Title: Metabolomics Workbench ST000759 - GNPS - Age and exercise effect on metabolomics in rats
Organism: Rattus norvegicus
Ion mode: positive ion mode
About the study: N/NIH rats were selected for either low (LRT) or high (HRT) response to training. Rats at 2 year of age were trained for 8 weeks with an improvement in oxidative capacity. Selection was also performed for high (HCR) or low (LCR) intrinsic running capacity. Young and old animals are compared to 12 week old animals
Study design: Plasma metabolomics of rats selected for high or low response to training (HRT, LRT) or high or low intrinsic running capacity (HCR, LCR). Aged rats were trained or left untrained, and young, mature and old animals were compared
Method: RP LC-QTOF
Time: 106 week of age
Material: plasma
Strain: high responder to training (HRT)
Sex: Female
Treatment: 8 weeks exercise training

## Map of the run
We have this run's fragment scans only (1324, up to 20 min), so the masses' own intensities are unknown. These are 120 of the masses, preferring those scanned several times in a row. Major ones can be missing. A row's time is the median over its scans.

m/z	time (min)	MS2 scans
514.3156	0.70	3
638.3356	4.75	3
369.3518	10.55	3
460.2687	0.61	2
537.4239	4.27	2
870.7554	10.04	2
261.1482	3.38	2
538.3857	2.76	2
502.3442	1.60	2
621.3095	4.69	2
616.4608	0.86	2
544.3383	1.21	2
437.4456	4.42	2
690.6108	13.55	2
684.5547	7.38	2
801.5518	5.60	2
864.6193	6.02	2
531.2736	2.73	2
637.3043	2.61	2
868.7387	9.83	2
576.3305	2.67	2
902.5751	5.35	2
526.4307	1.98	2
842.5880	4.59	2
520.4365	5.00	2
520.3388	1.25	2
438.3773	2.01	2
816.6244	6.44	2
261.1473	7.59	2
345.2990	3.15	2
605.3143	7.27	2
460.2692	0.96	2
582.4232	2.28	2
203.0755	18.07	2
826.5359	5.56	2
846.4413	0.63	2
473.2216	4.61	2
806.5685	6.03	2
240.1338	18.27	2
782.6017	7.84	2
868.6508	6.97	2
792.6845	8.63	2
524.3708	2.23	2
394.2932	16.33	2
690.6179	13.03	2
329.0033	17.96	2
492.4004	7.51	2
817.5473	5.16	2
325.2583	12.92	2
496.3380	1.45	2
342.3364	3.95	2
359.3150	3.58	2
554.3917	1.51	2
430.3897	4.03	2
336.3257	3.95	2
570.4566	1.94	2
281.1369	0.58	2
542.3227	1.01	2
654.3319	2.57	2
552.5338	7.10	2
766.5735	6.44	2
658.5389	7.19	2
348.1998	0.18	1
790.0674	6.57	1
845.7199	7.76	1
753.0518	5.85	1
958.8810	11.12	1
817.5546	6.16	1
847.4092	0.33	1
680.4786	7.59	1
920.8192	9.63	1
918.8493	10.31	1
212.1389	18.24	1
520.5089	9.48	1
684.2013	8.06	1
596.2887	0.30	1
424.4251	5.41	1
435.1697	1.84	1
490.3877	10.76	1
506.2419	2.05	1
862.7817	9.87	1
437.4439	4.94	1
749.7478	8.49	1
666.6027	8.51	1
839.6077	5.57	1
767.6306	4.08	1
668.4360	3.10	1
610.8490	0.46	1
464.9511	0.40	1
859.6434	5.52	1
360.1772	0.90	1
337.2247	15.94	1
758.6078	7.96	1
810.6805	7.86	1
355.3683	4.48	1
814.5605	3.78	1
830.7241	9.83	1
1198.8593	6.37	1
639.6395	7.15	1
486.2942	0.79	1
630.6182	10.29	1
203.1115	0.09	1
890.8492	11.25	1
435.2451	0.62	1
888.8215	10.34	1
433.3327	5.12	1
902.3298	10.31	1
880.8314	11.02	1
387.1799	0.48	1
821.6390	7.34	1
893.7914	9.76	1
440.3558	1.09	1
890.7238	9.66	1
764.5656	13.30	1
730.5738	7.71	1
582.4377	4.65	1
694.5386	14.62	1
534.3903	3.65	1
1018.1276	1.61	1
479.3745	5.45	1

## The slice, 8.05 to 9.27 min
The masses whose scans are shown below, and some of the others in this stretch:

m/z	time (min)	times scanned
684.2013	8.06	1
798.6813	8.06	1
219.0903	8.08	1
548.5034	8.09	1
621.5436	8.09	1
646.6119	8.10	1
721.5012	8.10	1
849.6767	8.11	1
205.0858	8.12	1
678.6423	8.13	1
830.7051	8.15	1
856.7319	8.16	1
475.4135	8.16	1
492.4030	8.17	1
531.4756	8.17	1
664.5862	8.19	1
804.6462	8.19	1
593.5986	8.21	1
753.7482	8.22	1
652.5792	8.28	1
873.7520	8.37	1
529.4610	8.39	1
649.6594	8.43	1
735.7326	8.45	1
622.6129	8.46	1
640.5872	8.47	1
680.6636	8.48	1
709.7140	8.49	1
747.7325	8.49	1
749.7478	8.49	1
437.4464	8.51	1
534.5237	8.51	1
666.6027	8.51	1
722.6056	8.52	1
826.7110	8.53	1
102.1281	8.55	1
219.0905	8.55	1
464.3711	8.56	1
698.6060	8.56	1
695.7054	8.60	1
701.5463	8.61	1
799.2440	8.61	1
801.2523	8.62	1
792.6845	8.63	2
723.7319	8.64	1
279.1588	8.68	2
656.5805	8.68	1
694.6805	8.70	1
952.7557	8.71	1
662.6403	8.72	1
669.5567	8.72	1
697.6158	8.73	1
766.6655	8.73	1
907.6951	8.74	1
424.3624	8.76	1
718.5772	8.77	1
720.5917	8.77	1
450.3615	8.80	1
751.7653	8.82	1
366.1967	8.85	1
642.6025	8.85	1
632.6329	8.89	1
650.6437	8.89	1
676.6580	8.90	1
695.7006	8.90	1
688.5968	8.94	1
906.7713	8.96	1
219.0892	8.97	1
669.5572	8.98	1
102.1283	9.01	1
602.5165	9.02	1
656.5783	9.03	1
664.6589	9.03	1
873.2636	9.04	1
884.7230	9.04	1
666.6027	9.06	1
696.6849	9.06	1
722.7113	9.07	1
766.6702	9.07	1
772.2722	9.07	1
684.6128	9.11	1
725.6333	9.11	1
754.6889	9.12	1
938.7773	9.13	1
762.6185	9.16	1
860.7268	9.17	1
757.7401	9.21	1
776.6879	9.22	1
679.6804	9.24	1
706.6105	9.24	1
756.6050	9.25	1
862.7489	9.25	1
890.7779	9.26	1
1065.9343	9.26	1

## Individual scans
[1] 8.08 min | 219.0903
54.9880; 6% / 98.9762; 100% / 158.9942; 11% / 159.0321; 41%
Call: Reads as metal adduct ion.

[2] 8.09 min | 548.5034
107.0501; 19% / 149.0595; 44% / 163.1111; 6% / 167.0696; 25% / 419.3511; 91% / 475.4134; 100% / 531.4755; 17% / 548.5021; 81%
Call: [M+NH4]+ of C35H62O3; probably Irganox 1076, CCCCCCCCCCCCCCCCCCOC(=O)CCc1cc(C(C)(C)C)c(O)c(C(C)(C)C)c1 or a near isomer. Class: Fatty Acyls.
Structure candidates for C35H62O3 [M+NH4]+, most likely first:
Irganox 1076, CCCCCCCCCCCCCCCCCCOC(=O)CCc1cc(C(C)(C)C)c(O)c(C(C)(C)C)c1 (39%)
octadecyl 3-(2,3-ditert-butyl-4-hydroxyphenyl)propanoate, CCCCCCCCCCCCCCCCCCOC(=O)CCc1ccc(O)c(C(C)(C)C)c1C(C)(C)C (3%)
none of these (58%)

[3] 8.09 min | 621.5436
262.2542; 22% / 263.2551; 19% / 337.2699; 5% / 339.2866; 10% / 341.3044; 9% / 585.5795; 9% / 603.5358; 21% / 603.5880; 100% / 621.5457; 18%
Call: Fragment formulas: 603.5358 C39H71O4+, 341.3044 C21H41O3+. Tentative composition C39H73O5+. Much of the strong signal is not assigned to this ion.

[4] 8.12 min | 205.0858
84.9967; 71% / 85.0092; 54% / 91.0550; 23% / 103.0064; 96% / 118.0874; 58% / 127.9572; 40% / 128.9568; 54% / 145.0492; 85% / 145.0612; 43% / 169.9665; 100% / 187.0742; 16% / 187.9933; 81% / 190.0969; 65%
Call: Tentative composition C12H13O3+. This spectrum alone may not be enough to confirm it. Much of the strong signal is not assigned to this ion.

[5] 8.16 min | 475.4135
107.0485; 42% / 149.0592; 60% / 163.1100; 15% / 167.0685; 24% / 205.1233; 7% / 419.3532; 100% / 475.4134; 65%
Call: [M+H]+ of C31H54O3; a weak lead is octadecyl 3-(3-tert-butyl-4-hydroxyphenyl)propanoate, CCCCCCCCCCCCCCCCCCOC(=O)CCc1ccc(O)c(C(C)(C)C)c1 or something close to it.

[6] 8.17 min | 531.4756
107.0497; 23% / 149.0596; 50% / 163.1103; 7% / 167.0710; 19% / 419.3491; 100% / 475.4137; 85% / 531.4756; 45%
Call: Appears at about the same time as scan 2, and together they fit one molecule, C35H62O3, as [M+NH4]+ there and [M+H]+ here. So this ion is probably C35H63O3+.

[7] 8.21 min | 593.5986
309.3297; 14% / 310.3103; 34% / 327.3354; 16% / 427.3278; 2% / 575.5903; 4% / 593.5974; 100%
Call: Fragments: 575.5903 C38H75N2O+, 327.3354 C20H43N2O+, 310.3103 C20H40NO+. [M+H]+ of C38H76N2O2; probably CCCCCCCCCCCCCCCCCC(=O)NCCNC(=O)CCCCCCCCCCCCCCCCC or a near isomer. Class: Fatty Acyls.

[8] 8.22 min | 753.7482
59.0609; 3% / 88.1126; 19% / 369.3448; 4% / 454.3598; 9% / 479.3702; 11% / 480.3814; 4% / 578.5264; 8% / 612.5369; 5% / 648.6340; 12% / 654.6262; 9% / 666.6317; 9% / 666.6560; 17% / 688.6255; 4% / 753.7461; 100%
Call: Small ions: 88.1126 C5H14N+, 59.0609 C2H7N2+.

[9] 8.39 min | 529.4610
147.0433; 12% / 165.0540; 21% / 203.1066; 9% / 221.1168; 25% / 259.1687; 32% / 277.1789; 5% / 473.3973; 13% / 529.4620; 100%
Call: [M+H]+ of C35H60O3; a weak lead is CCCCCCCCCCCCCCCCCCOC(=O)C=Cc1cc(C(C)(C)C)c(O)c(C(C)(C)C)c1 or something close to it. Class: Fatty Acyls.

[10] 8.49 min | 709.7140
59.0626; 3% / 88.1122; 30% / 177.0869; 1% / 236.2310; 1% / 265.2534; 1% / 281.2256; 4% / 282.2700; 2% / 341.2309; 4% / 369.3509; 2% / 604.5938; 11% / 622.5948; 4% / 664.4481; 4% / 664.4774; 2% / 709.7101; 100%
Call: Tentative formulas, best first: C45H93N2O3+, score 0.09. Small ions: 88.1122 C5H14N+.

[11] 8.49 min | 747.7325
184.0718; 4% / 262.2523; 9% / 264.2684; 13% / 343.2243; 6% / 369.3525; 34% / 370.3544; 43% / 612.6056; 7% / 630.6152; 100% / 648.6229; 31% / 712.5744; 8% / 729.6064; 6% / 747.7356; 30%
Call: Peaks explained: 630.6152 C42H80NO2+, 369.3525 C27H45+. Tentatively the lipid Cer 48:3;O2 (C48H91NO3, [M+NH4]+).

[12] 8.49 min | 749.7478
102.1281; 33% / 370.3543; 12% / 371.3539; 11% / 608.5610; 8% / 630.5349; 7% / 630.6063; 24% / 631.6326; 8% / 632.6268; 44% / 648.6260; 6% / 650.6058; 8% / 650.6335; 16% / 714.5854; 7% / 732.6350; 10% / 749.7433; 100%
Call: Tentative formulas, best first: C48H97N2O3+, score 0.09. Small ions: 102.1281 C6H16N+.

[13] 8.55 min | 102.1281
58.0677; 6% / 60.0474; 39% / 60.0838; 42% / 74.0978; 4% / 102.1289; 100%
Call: Tentative composition C6H16N+.

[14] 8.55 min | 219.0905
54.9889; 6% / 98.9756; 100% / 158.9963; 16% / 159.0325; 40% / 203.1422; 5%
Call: Reads as metal adduct ion.

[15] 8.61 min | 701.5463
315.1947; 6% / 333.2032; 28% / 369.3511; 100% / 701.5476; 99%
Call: Likely formula C45H74O4 ([M+Na]+, ion C45H74NaO4+). This ion alone may not settle the call.

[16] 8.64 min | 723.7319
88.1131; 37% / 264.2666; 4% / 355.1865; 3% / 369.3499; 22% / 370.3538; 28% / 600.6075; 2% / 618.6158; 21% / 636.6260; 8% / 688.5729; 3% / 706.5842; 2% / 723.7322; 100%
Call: Tentative formulas, best first: C46H95N2O3+, score 0.44. Small ions: 88.1131 C5H14N+.

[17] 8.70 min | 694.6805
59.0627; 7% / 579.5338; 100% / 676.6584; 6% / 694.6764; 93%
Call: Reads as inorganic or metal-containing ion.

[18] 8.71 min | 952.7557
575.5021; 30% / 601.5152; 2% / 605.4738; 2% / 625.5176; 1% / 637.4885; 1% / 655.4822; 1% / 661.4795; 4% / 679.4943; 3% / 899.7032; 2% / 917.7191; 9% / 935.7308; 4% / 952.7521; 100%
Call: Mass differences fit NH3 to 935.7308, H2O + NH3 to 917.7191.

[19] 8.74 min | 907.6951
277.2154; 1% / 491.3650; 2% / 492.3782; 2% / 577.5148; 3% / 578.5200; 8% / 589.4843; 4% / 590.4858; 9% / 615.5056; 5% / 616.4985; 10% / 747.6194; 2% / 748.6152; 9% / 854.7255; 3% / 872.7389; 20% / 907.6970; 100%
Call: Tentative composition C55H96NaO8+. This ion alone may not settle the call.

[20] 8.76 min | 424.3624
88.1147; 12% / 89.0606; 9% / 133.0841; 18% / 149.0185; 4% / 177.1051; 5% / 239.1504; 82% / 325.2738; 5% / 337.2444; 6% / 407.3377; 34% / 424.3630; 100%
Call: Tentative composition C22H50NO6+. This spectrum alone may not be enough to confirm it.
Structure candidates for C22H46O6 [M+NH4]+, most likely first:
Laureth-5, CCCCCCCCCCCCOCCOCCOCCOCCOCCO (13%)
CCCCCCCCCCC(C)OCCOCCOCCOCCOCCO (11%)
CCCCCCCCCC(CC)OCCOCCOCCOCCOCCO (5%)
none of these (71%)

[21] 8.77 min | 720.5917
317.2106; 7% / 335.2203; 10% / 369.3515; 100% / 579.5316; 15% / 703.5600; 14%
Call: Tentatively CCCCCC(O)C=CC1C(=O)C=CC1CC=CCCCC(=O)OC1CCC2(C)C(=CCC3C2CCC2(C)C(C(C)CCCC(C)C)CCC32)C1 (C47H74O4, [M+NH4]+).
Structure candidates for C47H74O4 [M+NH4]+, most likely first:
CCCCCC(O)C=CC1C(=O)C=CC1CC=CCCCC(=O)OC1CCC2(C)C(=CCC3C2CCC2(C)C(C(C)CCCC(C)C)CCC32)C1 (62%)
none of these (38%)

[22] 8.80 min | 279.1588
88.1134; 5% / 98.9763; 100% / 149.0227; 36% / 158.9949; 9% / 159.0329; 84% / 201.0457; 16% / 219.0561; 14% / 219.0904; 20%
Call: Probably not a sample metabolite as such: calcium adduct ion, CaC10H27N2O4+.

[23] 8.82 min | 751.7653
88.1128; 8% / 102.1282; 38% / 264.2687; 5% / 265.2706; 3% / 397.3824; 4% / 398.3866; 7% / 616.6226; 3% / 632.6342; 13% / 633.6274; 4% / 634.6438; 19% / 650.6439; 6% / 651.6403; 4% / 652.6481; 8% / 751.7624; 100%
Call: Tentative formulas, best first: C48H99N2O3+, score 0.12. Small ions: 102.1282 C6H16N+, 88.1128 C5H14N+.

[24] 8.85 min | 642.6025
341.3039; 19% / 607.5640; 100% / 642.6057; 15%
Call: Tentative composition C39H80NO5+.

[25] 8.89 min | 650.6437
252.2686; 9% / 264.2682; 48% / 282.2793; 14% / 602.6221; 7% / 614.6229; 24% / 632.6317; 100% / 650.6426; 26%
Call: Peaks explained: 632.6317 C42H82NO2+, 614.6229 C42H80NO+, 264.2682 C18H34N+. Level 3: Cer 18:1;O2/24:0 | C42H83NO3 | [M+H]+.

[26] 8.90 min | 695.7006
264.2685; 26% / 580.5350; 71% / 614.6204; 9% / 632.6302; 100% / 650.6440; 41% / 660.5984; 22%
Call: Tentative composition C44H91N2O3+.

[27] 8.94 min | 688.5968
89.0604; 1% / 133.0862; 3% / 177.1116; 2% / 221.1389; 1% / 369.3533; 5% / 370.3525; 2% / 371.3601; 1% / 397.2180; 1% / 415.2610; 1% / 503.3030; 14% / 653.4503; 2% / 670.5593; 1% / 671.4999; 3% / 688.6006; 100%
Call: Elutes with scan 25, and together they fit one molecule, C42H83NO3, as [M+H]+ there and [M+K]+ here. From this scan alone: Small ions: 133.0862 C6H13O3+, 89.0604 C4H9O2+. Often a marker: 133.0862 (polyethylene glycol unit); isomers are possible.

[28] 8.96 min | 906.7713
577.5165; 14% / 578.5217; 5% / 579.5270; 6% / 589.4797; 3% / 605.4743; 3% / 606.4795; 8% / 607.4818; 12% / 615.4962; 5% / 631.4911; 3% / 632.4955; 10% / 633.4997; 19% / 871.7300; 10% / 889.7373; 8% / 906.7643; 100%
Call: Unknown.

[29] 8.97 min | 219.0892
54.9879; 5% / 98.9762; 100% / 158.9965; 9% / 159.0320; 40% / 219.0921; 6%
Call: Reads as metal adduct ion.

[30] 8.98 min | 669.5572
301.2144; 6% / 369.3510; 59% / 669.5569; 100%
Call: Fragment formulas: 369.3510 C27H45+, 301.2144 C20H29O2+. [M+H]+ of C47H72O2; a weak lead is CC(C=CC1=C(C)CCCC1(C)C)=CC=CC(C)=CC(=O)OC1CCC2(C)C(=CCC3C2CCC2(C)C(C(C)CCCC(C)C)CCC32)C1 or something close to it.
Structure candidates for C47H72O2 [M+H]+, most likely first:
CC(C=CC1=C(C)CCCC1(C)C)=CC=CC(C)=CC(=O)OC1CCC2(C)C(=CCC3C2CCC2(C)C(C(C)CCCC(C)C)CCC32)C1 (26%)
CC(C=CC1=C(C)CCCC1(C)C)=CC=CC(C)=CC(=O)OC1CCC2(C)C(=CCC3C4CC(C(C)CCCC(C)C)CC4(C)CCC32)C1 (11%)
none of these (63%)

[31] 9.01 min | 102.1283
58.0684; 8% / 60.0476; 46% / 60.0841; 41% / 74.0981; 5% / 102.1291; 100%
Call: Tentative composition C6H16N+.

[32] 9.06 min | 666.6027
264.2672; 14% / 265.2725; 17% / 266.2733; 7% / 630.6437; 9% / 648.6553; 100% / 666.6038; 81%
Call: The ion is C41H80NO5+. This ion alone may not settle the call.

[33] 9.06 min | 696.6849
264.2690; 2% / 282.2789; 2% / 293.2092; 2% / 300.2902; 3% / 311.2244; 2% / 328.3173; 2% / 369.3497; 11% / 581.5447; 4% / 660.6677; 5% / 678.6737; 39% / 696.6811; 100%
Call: Assigned ions: 678.6737 C44H88NO3+, 660.6677 C44H86NO2+, 369.3497 C27H45+. Tentatively the lipid Cer 44:0;O3 (C44H89NO4, [M+H]+).

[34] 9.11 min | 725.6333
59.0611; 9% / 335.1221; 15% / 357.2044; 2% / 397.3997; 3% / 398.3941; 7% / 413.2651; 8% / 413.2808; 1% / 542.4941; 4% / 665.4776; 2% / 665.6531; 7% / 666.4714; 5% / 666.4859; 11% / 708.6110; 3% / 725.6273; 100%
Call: Small ions: 59.0611 C2H7N2+.

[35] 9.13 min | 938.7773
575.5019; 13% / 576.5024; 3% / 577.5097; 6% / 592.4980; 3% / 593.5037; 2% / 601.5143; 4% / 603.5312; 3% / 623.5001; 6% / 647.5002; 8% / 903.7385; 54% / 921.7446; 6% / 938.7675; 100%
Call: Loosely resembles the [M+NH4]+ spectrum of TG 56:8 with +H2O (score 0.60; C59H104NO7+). Mass differences fit H2O + NH3 to 903.7385.

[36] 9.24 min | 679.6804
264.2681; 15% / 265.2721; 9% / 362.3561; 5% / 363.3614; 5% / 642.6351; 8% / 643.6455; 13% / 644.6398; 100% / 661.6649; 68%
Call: Reads as inorganic or metal-containing ion.

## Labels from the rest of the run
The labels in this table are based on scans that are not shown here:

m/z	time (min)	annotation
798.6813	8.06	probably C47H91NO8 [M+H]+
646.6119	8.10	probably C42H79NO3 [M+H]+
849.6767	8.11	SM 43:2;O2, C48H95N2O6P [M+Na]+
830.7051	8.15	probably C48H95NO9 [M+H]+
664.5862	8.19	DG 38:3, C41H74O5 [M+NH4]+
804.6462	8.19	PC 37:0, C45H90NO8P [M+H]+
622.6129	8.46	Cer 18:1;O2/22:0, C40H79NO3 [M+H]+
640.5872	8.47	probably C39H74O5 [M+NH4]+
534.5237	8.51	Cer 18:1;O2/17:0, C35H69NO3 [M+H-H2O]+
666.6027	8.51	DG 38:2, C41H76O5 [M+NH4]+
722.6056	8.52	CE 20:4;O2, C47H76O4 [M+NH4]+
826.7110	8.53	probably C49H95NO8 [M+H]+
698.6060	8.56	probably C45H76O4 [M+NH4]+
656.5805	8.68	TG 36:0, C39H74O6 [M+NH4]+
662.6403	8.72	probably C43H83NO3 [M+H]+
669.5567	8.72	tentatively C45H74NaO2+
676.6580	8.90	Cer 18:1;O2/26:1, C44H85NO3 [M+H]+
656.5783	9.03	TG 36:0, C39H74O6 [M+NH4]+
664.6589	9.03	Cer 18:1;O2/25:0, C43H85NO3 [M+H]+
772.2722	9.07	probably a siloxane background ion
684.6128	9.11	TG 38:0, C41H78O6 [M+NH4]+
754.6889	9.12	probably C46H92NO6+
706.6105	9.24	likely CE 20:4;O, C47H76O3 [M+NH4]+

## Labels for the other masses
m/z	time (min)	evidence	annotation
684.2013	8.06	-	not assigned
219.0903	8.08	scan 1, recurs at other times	probably a metal adduct ion (perhaps background, or a peak's tail)
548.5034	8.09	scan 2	likely Irganox 1076 or an isomer, C35H62O3 [M+NH4]+, usually a lab contaminant
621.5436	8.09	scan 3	tentatively C39H73O5+ (the spectrum may be mixed)
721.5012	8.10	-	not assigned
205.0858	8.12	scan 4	tentatively C12H13O3+ (the spectrum may be mixed)
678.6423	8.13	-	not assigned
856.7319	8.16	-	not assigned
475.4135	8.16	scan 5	tentatively octadecyl 3-(3-tert-butyl-4-hydroxyphenyl)propanoate or an isomer, C31H54O3 [M+H]+, usually a lab contaminant
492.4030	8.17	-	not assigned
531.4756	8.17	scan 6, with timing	probably [M+H]+ of the molecule that gives 548.5034 (likely Irganox 1076 or an isomer), usually a lab contaminant
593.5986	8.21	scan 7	likely CCCCCCCCCCCCCCCCCC(=O)NCCNC(=O)CCCCCCCCCCCCCCCCC or an isomer, C38H76N2O2 [M+H]+, usually a lab contaminant
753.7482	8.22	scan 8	not assigned
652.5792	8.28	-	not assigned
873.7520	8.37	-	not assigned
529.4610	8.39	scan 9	tentatively CCCCCCCCCCCCCCCCCCOC(=O)C=Cc1cc(C(C)(C)C)c(O)c(C(C)(C)C)c1 or an isomer, C35H60O3 [M+H]+, usually a lab contaminant
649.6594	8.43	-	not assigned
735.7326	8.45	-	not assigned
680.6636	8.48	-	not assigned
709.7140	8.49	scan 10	not assigned
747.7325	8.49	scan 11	tentatively Cer 48:3;O2, C48H91NO3 [M+NH4]+
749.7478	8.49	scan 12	not assigned
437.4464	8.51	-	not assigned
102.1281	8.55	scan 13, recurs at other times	tentatively C6H16N+ (perhaps background, or a peak's tail)
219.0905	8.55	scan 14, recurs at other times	probably a metal adduct ion (perhaps background, or a peak's tail)
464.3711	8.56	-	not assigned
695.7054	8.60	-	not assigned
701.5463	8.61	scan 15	probably C45H74O4 [M+Na]+
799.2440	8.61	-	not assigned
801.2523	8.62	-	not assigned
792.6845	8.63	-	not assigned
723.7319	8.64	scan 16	not assigned
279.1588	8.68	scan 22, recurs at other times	probably a calcium adduct ion (perhaps background, or a peak's tail)
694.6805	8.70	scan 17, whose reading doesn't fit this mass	not assigned
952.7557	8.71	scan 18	not assigned
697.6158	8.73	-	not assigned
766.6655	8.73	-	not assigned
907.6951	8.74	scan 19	tentatively C55H96NaO8+
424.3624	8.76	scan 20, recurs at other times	tentatively C22H50NO6+ (perhaps background, or a peak's tail)
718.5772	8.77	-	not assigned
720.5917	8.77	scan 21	tentatively CCCCCC(O)C=CC1C(=O)C=CC1CC=CCCCC(=O)OC1CCC2(C)C(=CCC3C2CCC2(C)C(C(C)CCCC(C)C)CCC32)C1, C47H74O4 [M+NH4]+
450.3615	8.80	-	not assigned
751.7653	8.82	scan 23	not assigned
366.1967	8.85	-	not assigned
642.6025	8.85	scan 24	tentatively C39H80NO5+
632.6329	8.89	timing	probably [M+H-H2O]+ of the molecule that gives 650.6437 (Cer 18:1;O2/24:0)
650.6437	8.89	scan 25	Cer 18:1;O2/24:0, C42H83NO3 [M+H]+
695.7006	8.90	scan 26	tentatively C44H91N2O3+
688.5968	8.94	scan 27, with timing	probably [M+K]+ of the molecule that gives 650.6437 (Cer 18:1;O2/24:0)
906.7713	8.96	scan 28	not assigned
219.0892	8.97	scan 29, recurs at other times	probably a metal adduct ion (perhaps background, or a peak's tail)
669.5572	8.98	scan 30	tentatively CC(C=CC1=C(C)CCCC1(C)C)=CC=CC(C)=CC(=O)OC1CCC2(C)C(=CCC3C2CCC2(C)C(C(C)CCCC(C)C)CCC32)C1 or an isomer, C47H72O2 [M+H]+
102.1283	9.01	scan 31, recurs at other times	tentatively C6H16N+ (perhaps background, or a peak's tail)
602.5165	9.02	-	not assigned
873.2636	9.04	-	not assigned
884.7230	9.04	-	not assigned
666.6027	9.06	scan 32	probably C41H80NO5+
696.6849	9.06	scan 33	tentatively Cer 44:0;O3, C44H89NO4 [M+H]+
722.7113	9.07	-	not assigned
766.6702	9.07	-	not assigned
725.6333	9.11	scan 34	not assigned
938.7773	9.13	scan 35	not assigned
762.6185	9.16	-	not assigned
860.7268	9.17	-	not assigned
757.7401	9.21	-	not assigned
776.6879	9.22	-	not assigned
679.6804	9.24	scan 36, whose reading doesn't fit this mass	not assigned
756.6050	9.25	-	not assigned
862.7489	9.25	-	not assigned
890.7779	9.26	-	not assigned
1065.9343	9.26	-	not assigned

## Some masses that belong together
- At 8.09 min, 2 masses probably come from one molecule, likely Irganox 1076 or an isomer (C35H62O3), usually a lab contaminant: 548.5034 [M+NH4]+ and 531.4756 [M+H]+.
- At 8.89 min, 3 masses probably come from one molecule, Cer 18:1;O2/24:0 (C42H83NO3): 650.6437 [M+H]+, 688.5968 [M+K]+ and 632.6329 [M+H-H2O]+.